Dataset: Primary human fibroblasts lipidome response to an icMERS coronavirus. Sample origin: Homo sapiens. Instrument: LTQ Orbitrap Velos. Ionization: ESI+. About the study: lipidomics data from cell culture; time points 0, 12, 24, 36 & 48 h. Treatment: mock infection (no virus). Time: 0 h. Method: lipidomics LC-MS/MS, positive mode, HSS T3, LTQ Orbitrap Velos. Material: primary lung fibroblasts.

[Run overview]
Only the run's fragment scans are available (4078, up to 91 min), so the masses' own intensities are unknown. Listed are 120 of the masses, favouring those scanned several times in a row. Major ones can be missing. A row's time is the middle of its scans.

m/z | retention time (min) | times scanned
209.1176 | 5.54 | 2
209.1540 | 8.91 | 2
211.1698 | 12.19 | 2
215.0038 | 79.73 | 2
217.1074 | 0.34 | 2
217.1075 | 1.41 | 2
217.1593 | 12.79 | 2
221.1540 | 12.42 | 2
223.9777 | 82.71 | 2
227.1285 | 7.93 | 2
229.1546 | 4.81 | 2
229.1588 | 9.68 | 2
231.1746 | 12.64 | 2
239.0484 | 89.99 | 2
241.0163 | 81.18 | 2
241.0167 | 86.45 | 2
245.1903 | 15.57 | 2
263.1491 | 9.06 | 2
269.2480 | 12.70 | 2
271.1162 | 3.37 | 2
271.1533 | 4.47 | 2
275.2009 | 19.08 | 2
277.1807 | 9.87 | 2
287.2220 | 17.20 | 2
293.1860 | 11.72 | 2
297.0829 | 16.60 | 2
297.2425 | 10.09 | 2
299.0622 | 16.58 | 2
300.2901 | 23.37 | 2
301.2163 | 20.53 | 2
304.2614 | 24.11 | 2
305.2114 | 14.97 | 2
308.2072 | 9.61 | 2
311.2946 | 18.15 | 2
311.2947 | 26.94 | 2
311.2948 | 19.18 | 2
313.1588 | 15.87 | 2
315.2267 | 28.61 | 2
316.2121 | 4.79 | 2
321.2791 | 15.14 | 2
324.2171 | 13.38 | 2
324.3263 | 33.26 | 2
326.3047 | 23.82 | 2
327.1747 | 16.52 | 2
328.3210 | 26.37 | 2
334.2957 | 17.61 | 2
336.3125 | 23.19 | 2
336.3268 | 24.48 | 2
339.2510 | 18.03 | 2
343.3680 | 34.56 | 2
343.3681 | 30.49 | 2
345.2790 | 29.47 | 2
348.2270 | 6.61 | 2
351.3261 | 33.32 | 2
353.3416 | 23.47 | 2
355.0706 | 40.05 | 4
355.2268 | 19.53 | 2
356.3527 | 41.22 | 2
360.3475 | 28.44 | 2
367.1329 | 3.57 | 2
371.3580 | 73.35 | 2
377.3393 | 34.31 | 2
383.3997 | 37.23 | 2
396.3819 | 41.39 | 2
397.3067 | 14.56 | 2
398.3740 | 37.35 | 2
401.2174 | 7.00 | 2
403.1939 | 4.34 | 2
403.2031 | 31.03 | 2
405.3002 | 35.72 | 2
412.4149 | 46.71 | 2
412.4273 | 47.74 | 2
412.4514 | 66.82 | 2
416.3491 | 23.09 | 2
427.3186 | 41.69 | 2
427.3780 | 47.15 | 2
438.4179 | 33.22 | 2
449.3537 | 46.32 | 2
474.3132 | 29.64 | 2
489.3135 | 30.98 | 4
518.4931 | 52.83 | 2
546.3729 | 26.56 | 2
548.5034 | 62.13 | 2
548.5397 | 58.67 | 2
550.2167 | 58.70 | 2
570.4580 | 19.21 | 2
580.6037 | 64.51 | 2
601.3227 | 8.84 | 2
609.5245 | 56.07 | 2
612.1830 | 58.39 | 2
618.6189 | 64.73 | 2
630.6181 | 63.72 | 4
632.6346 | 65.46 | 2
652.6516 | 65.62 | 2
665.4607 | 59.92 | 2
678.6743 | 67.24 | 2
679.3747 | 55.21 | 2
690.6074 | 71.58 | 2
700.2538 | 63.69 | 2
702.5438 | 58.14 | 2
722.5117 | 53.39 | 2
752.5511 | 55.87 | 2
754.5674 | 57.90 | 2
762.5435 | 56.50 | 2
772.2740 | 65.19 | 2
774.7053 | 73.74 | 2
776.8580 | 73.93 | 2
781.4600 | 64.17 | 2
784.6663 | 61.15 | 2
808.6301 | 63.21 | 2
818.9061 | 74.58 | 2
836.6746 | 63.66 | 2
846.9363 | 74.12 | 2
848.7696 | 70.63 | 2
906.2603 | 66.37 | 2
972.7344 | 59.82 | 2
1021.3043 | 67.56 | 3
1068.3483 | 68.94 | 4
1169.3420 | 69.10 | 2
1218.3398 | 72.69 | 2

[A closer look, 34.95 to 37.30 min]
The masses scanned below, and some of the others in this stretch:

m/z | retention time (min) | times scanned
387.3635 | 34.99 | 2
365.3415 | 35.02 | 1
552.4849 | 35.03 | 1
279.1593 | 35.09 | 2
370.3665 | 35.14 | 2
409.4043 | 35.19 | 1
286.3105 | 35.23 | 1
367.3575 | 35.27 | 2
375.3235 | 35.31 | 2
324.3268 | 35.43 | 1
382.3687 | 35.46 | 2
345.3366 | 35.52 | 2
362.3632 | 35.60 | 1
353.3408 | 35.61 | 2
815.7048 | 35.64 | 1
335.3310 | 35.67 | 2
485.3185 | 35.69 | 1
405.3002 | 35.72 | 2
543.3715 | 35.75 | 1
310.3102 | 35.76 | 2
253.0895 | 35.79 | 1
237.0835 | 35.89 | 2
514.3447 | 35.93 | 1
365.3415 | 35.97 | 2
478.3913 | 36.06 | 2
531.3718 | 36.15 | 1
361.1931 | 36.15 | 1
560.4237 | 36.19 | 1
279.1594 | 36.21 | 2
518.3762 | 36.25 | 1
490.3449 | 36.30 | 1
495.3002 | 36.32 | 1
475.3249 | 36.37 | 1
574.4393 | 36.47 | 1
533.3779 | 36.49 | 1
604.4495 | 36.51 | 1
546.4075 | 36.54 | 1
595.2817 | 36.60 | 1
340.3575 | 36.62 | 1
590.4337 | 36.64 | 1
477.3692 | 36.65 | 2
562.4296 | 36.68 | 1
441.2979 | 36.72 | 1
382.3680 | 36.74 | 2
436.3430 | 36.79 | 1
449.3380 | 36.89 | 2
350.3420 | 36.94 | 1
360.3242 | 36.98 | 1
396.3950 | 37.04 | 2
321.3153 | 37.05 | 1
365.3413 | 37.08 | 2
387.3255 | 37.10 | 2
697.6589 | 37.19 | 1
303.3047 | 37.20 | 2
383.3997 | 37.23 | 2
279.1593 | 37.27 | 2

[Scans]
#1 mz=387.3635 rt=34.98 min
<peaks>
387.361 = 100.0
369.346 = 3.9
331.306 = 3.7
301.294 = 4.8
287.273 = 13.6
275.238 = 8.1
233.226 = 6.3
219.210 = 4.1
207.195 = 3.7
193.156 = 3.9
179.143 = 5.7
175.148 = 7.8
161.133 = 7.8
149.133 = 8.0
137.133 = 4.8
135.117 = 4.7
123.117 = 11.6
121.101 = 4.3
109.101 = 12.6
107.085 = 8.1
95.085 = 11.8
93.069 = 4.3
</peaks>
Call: Tentative composition C27H47O+.
Ranked candidates for C27H46O [M+H]+: Cholestan-3-One, CC(C)CCCC(C)C1CCC2C3CCC4CC(=O)CCC4(C)C3CCC12C (10%); CC(C)CCCC(C)C1C(=O)CC2C3CCC4CCCCC4(C)C3CCC21C (7%); Furostan, CC(C)CCC1OC2CC3C4CCC5CCCCC5(C)C4CCC3(C)C2C1C (6%); Cholesterol, CC(C)CCCC(C)C1CCC2C3CC=C4CC(O)CCC4(C)C3CCC12C (5%); CC(C)CCCC(C)C1CCC2C3CC(=O)C4CCCCC4(C)C3CCC12C (4%); other (68%)
Assigned peaks: 93.069: C7H9+; 95.085: C7H11+; 107.085: C8H11+; 109.101: C8H13+; 121.101: C9H13+; 123.117: C9H15+; 135.117: C10H15+; 137.133: C10H17+; 149.133: C11H17+; 161.133: C12H17+; 175.148: C13H19+; 179.143: C12H19O+; 219.210: C16H27+; 233.226: C17H29+; 275.238: C19H31O+; 287.273: C21H35+; 387.361: C27H47O+ (precursor)

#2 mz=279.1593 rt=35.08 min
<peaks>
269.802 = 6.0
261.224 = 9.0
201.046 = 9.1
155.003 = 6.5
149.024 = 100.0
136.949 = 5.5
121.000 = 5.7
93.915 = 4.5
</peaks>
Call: C16H23O4+; most likely C16H22O4 as [M+H]+. No structure assigned. Likely class: Benzene and substituted derivatives.
Assigned peaks: 149.024: C8H5O3+

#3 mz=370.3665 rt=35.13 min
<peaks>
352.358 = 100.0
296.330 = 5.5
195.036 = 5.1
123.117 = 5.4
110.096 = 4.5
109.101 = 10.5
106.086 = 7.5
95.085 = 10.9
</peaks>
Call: C23H48NO2+; most likely C23H47NO2 as [M+H]+. No structure assigned.
Assigned peaks: 95.085: C7H11+; 106.086: C4H12NO2+; 109.101: C8H13+; 110.096: C7H12N+; 123.117: C9H15+; 296.330: C20H42N+ loss of C3H6O2; 352.358: C23H46NO+ loss of H2O

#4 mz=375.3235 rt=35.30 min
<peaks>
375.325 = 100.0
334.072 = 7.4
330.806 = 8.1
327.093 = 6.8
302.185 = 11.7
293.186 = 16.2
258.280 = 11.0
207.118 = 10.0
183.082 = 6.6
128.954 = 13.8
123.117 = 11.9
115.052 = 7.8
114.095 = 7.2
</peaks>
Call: Tentative composition C23H44NaO2+. This ion alone may not settle the call.

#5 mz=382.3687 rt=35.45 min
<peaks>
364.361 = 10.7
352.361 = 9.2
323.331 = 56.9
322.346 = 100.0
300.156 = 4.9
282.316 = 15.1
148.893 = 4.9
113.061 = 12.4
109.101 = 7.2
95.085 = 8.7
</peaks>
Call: C24H48NO2+; most likely C24H47NO2 as [M+H]+. No structure assigned.
Assigned peaks: 95.085: C7H11+; 109.101: C8H13+; 113.061: C6H9O2+; 282.316: C19H40N+; 322.346: C22H44N+ loss of C2H4O2; 323.331: C22H43O+ loss of C2H5NO

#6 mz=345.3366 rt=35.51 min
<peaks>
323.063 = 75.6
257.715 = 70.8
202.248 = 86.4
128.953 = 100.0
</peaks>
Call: Tentative composition C21H45O3+.

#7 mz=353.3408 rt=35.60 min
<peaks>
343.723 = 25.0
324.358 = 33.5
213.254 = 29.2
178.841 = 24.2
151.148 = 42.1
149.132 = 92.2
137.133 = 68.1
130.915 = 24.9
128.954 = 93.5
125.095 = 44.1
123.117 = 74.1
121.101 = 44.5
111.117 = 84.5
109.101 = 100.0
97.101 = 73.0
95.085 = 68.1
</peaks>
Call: C23H45O2+; most likely C23H44O2 as [M+H]+. No structure assigned.
Assigned peaks: 95.085: C7H11+; 97.101: C7H13+; 109.101: C8H13+; 111.117: C8H15+; 121.101: C9H13+; 123.117: C9H15+; 125.095: C8H13O+; 137.133: C10H17+; 149.132: C11H17+; 151.148: C11H19+

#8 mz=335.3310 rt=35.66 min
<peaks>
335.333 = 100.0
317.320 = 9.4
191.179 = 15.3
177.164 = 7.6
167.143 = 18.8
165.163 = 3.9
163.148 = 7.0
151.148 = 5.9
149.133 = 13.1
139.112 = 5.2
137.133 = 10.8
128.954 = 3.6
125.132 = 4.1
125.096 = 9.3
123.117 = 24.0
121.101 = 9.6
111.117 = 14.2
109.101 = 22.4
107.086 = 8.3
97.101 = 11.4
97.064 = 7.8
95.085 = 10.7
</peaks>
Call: The ion is C23H43O+.
Assigned peaks: 95.085: C7H11+; 97.064: C6H9O+; 97.101: C7H13+; 107.086: C8H11+; 109.101: C8H13+; 111.117: C8H15+; 121.101: C9H13+; 123.117: C9H15+; 125.096: C8H13O+; 125.132: C9H17+; 137.133: C10H17+; 139.112: C9H15O+; 149.133: C11H17+; 151.148: C11H19+; 163.148: C12H19+; 165.163: C12H21+; 167.143: C11H19O+; 177.164: C13H21+; 191.179: C14H23+; 317.320: C23H41+ loss of H2O; 335.333: C23H43O+ (precursor)

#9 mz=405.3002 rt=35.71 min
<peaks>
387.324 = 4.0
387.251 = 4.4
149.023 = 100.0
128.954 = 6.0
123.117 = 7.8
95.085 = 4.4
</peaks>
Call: Tentative composition C25H41O4+. Likely class: Benzene and substituted derivatives. A better scan would help confirm this.
Assigned peaks: 95.085: C7H11+; 123.117: C9H15+; 149.023: C8H5O3+

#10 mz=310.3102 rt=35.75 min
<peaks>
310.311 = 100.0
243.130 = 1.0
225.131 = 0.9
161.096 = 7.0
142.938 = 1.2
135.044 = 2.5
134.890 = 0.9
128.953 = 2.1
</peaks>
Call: Tentative composition C20H40NO+. This ion alone may not settle the call.

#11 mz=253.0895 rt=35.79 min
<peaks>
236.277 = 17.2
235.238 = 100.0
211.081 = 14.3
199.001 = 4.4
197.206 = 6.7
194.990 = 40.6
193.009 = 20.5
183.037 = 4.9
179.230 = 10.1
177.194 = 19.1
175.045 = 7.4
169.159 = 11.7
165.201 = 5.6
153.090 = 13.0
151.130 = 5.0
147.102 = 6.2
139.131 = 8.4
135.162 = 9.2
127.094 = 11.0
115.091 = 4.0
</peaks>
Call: No annotation.

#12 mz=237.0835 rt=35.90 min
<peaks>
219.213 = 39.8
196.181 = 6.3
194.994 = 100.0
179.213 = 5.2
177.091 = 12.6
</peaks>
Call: Likely inorganic or metal-containing ion. A better scan would help confirm this.

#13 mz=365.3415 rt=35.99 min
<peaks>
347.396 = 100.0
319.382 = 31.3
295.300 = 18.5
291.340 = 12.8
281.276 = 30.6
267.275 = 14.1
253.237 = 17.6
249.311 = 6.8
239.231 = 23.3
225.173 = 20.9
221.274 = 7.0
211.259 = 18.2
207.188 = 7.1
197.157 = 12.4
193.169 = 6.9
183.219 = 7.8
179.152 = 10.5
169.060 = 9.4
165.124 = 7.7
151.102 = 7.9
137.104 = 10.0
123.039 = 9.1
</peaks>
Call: The ion is C24H45O2+. A better scan would help confirm this. Much of the strong signal is not assigned to this ion.

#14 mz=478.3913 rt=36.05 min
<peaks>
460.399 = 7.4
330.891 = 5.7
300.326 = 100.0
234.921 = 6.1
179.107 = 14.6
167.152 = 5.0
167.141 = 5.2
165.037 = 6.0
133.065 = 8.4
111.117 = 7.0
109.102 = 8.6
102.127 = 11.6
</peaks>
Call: Tentative composition C29H52NO4+.
Assigned peaks: 102.127: C6H16N+; 109.102: C8H13+; 111.117: C8H15+; 133.065: C9H9O+; 179.107: C11H15O2+; 300.326: C19H42NO+

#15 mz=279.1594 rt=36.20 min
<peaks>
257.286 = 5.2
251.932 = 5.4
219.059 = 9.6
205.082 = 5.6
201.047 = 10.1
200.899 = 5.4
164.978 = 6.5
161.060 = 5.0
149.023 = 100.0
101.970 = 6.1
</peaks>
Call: C16H23O4+; most likely C16H22O4 as [M+H]+. No structure assigned. Likely class: Benzene and substituted derivatives. A better scan would help confirm this.
Ranked candidates for C16H22O4 [M+H]+: Diisobutyl phthalate, CC(C)COC(=O)c1ccccc1C(=O)OCC(C)C (27%); Dibutyl phthalate, CCCCOC(=O)c1ccccc1C(=O)OCCCC (6%); Octyl hydrogen phthalate, CCCCCCCCOC(=O)c1ccccc1C(=O)O (6%); other (61%)
Assigned peaks: 149.023: C8H5O3+; 161.060: C10H9O2+

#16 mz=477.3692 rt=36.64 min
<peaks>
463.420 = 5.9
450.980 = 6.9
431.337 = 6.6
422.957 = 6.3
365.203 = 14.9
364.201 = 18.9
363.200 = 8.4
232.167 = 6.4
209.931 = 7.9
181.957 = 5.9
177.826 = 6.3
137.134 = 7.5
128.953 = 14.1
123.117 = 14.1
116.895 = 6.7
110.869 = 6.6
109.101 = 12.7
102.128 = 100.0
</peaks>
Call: Low-mass fragments fit 123.117 C9H15+, 109.101 C8H13+, 102.128 C6H16N+. Tentative formulas, best first: C28H49N2O4+ 0.10.

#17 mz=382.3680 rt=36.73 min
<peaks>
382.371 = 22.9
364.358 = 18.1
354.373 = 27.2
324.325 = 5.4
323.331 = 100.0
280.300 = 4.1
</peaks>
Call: C24H48NO2+; most likely C24H47NO2 as [M+H]+. No structure assigned.
Assigned peaks: 280.300: C19H38N+; 323.331: C22H43O+ loss of C2H5NO; 324.325: C21H42NO+ loss of C3H6O; 354.373: C23H48NO+ loss of CO; 364.358: C24H46NO+ loss of H2O; 382.371: C24H48NO2+ (precursor)

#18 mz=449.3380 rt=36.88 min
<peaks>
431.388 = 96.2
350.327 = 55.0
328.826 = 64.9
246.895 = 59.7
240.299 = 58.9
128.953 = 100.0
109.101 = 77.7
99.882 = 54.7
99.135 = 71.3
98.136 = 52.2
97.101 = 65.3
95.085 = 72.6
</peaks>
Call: Tentative composition C26H45N2O4+. A better scan would help confirm this.

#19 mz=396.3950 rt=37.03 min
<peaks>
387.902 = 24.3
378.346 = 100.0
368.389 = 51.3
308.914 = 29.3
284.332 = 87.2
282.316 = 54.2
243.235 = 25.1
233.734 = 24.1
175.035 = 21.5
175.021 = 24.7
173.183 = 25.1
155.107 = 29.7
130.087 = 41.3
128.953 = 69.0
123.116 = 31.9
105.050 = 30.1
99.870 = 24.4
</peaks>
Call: Low-mass fragments fit 155.107 C9H15O2+, 130.087 C6H12NO2+, 123.116 C9H15+.

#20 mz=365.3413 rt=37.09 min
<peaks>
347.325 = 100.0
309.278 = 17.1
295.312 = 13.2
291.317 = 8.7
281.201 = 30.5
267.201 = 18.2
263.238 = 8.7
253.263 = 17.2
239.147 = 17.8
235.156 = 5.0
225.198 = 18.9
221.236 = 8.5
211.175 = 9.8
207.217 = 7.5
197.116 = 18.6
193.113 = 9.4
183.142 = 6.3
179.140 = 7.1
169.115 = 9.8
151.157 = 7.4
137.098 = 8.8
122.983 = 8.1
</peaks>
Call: The ion is C24H45O2+. A better scan would help confirm this. Much of the strong signal is not assigned to this ion.

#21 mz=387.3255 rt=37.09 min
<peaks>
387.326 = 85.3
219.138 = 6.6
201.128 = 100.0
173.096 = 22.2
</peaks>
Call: Tentative composition C24H44NaO2+. This ion alone may not settle the call.

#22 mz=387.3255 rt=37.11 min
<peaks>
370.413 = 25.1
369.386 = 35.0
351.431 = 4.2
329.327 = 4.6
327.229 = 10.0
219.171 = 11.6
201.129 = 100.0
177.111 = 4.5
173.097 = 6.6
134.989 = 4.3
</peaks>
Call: Tentative composition C24H44NaO2+. This ion alone may not settle the call. Much of the strong signal is not assigned to this ion.

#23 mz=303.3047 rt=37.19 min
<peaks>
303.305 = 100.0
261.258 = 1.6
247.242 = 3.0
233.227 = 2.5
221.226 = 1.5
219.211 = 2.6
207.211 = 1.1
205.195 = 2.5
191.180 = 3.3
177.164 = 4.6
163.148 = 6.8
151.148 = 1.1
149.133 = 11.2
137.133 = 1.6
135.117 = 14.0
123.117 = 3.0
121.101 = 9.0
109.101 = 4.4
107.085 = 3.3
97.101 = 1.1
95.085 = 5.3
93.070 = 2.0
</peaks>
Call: The ion is C22H39+.
Ranked candidates for C22H38 [M+H]+: CCC=CCC=CCC=CCC=CCCCCCCCCC (in silico) (11%); other (89%)
Assigned peaks: 93.070: C7H9+; 95.085: C7H11+; 97.101: C7H13+; 107.085: C8H11+; 109.101: C8H13+; 121.101: C9H13+; 123.117: C9H15+; 135.117: C10H15+; 137.133: C10H17+; 149.133: C11H17+; 151.148: C11H19+; 163.148: C12H19+; 177.164: C13H21+; 191.180: C14H23+; 205.195: C15H25+ loss of C7H14; 207.211: C15H27+ loss of C7H12; 219.211: C16H27+ loss of C6H12; 221.226: C16H29+ loss of C6H10; 233.227: C17H29+ loss of C5H10; 247.242: C18H31+ loss of C4H8; 261.258: C19H33+ loss of C3H6; 303.305: C22H39+ (precursor)

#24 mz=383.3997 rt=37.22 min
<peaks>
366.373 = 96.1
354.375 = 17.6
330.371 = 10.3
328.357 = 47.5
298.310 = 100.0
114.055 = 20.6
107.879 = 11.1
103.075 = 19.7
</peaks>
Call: C24H51N2O+; most likely C24H50N2O as [M+H]+. No structure assigned.
Ranked candidates for C24H50N2O [M+H]+: CCCCCCCCCCCCCCCCCCNCCCCNC(C)=O (11%); CCCCCCCCCCCCCCCCCCC(=O)NCCCCCN (in silico) (7%); N-(2-aminoethyl)docosanamide, CCCCCCCCCCCCCCCCCCCCCC(=O)NCCN (4%); other (78%)
Assigned peaks: 298.310: C19H40NO+ loss of C5H11N; 328.357: C21H46NO+ loss of C3H5N; 354.375: C23H48NO+ loss of CH3N; 366.373: C24H48NO+ loss of NH3

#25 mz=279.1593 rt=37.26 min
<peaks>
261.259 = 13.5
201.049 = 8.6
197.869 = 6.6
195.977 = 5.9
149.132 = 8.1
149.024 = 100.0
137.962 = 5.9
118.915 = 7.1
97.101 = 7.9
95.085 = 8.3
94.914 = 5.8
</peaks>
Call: C16H23O4+; most likely C16H22O4 as [M+H]+. No structure assigned. Likely class: Benzene and substituted derivatives.
Assigned peaks: 95.085: C7H11+; 97.101: C7H13+; 149.024: C8H5O3+; 149.132: C11H17+

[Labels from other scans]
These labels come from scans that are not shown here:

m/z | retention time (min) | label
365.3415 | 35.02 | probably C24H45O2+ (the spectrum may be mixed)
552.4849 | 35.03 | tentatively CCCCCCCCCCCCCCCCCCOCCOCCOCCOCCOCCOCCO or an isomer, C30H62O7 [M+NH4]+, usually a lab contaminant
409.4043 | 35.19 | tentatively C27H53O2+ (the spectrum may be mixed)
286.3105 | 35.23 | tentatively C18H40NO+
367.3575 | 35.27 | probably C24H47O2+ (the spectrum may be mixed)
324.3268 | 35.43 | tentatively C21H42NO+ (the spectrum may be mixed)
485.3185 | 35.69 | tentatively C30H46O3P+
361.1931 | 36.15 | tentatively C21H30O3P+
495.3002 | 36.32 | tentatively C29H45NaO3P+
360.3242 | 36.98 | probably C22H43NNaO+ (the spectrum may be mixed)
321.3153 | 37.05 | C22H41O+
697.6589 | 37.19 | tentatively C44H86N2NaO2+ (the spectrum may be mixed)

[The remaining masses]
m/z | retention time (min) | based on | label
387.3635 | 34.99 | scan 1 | tentatively C27H47O+
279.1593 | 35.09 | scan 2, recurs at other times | probably C16H22O4 [M+H]+ (perhaps background, or a peak's tail)
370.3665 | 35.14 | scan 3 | probably C23H47NO2 [M+H]+
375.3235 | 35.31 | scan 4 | tentatively C23H44NaO2+
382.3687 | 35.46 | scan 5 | probably C24H47NO2 [M+H]+
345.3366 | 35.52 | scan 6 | tentatively C21H45O3+
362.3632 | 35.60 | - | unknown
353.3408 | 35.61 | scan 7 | probably C23H44O2 [M+H]+
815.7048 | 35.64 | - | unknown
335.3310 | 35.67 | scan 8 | C23H43O+
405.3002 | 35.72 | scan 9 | tentatively C25H41O4+
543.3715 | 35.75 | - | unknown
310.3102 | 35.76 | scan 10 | tentatively C20H40NO+
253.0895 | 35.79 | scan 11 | unknown
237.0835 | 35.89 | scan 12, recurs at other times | probably an inorganic or metal-containing ion (perhaps background, or a peak's tail)
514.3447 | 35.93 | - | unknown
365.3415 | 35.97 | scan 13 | probably C24H45O2+ (the spectrum may be mixed)
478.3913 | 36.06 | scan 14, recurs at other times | tentatively C29H52NO4+ (perhaps background, or a peak's tail)
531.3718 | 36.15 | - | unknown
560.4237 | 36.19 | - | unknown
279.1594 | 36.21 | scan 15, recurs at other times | probably C16H22O4 [M+H]+ (perhaps background, or a peak's tail)
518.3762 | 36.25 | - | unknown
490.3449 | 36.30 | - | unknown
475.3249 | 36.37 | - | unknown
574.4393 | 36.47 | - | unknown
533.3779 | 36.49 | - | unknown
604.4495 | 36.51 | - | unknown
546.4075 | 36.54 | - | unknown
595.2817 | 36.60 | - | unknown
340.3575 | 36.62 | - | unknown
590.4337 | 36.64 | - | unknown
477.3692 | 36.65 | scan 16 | unknown
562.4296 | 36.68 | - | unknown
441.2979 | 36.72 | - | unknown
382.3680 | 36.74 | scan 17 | probably C24H47NO2 [M+H]+
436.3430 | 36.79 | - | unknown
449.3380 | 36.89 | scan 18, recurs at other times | tentatively C26H45N2O4+ (perhaps background, or a peak's tail)
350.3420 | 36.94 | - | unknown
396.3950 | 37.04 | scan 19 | unknown
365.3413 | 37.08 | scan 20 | probably C24H45O2+ (the spectrum may be mixed)
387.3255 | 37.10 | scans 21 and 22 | tentatively C24H44NaO2+
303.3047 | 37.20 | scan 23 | C22H39+
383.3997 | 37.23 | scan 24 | probably C24H50N2O [M+H]+
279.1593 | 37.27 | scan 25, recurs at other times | probably C16H22O4 [M+H]+ (perhaps background, or a peak's tail)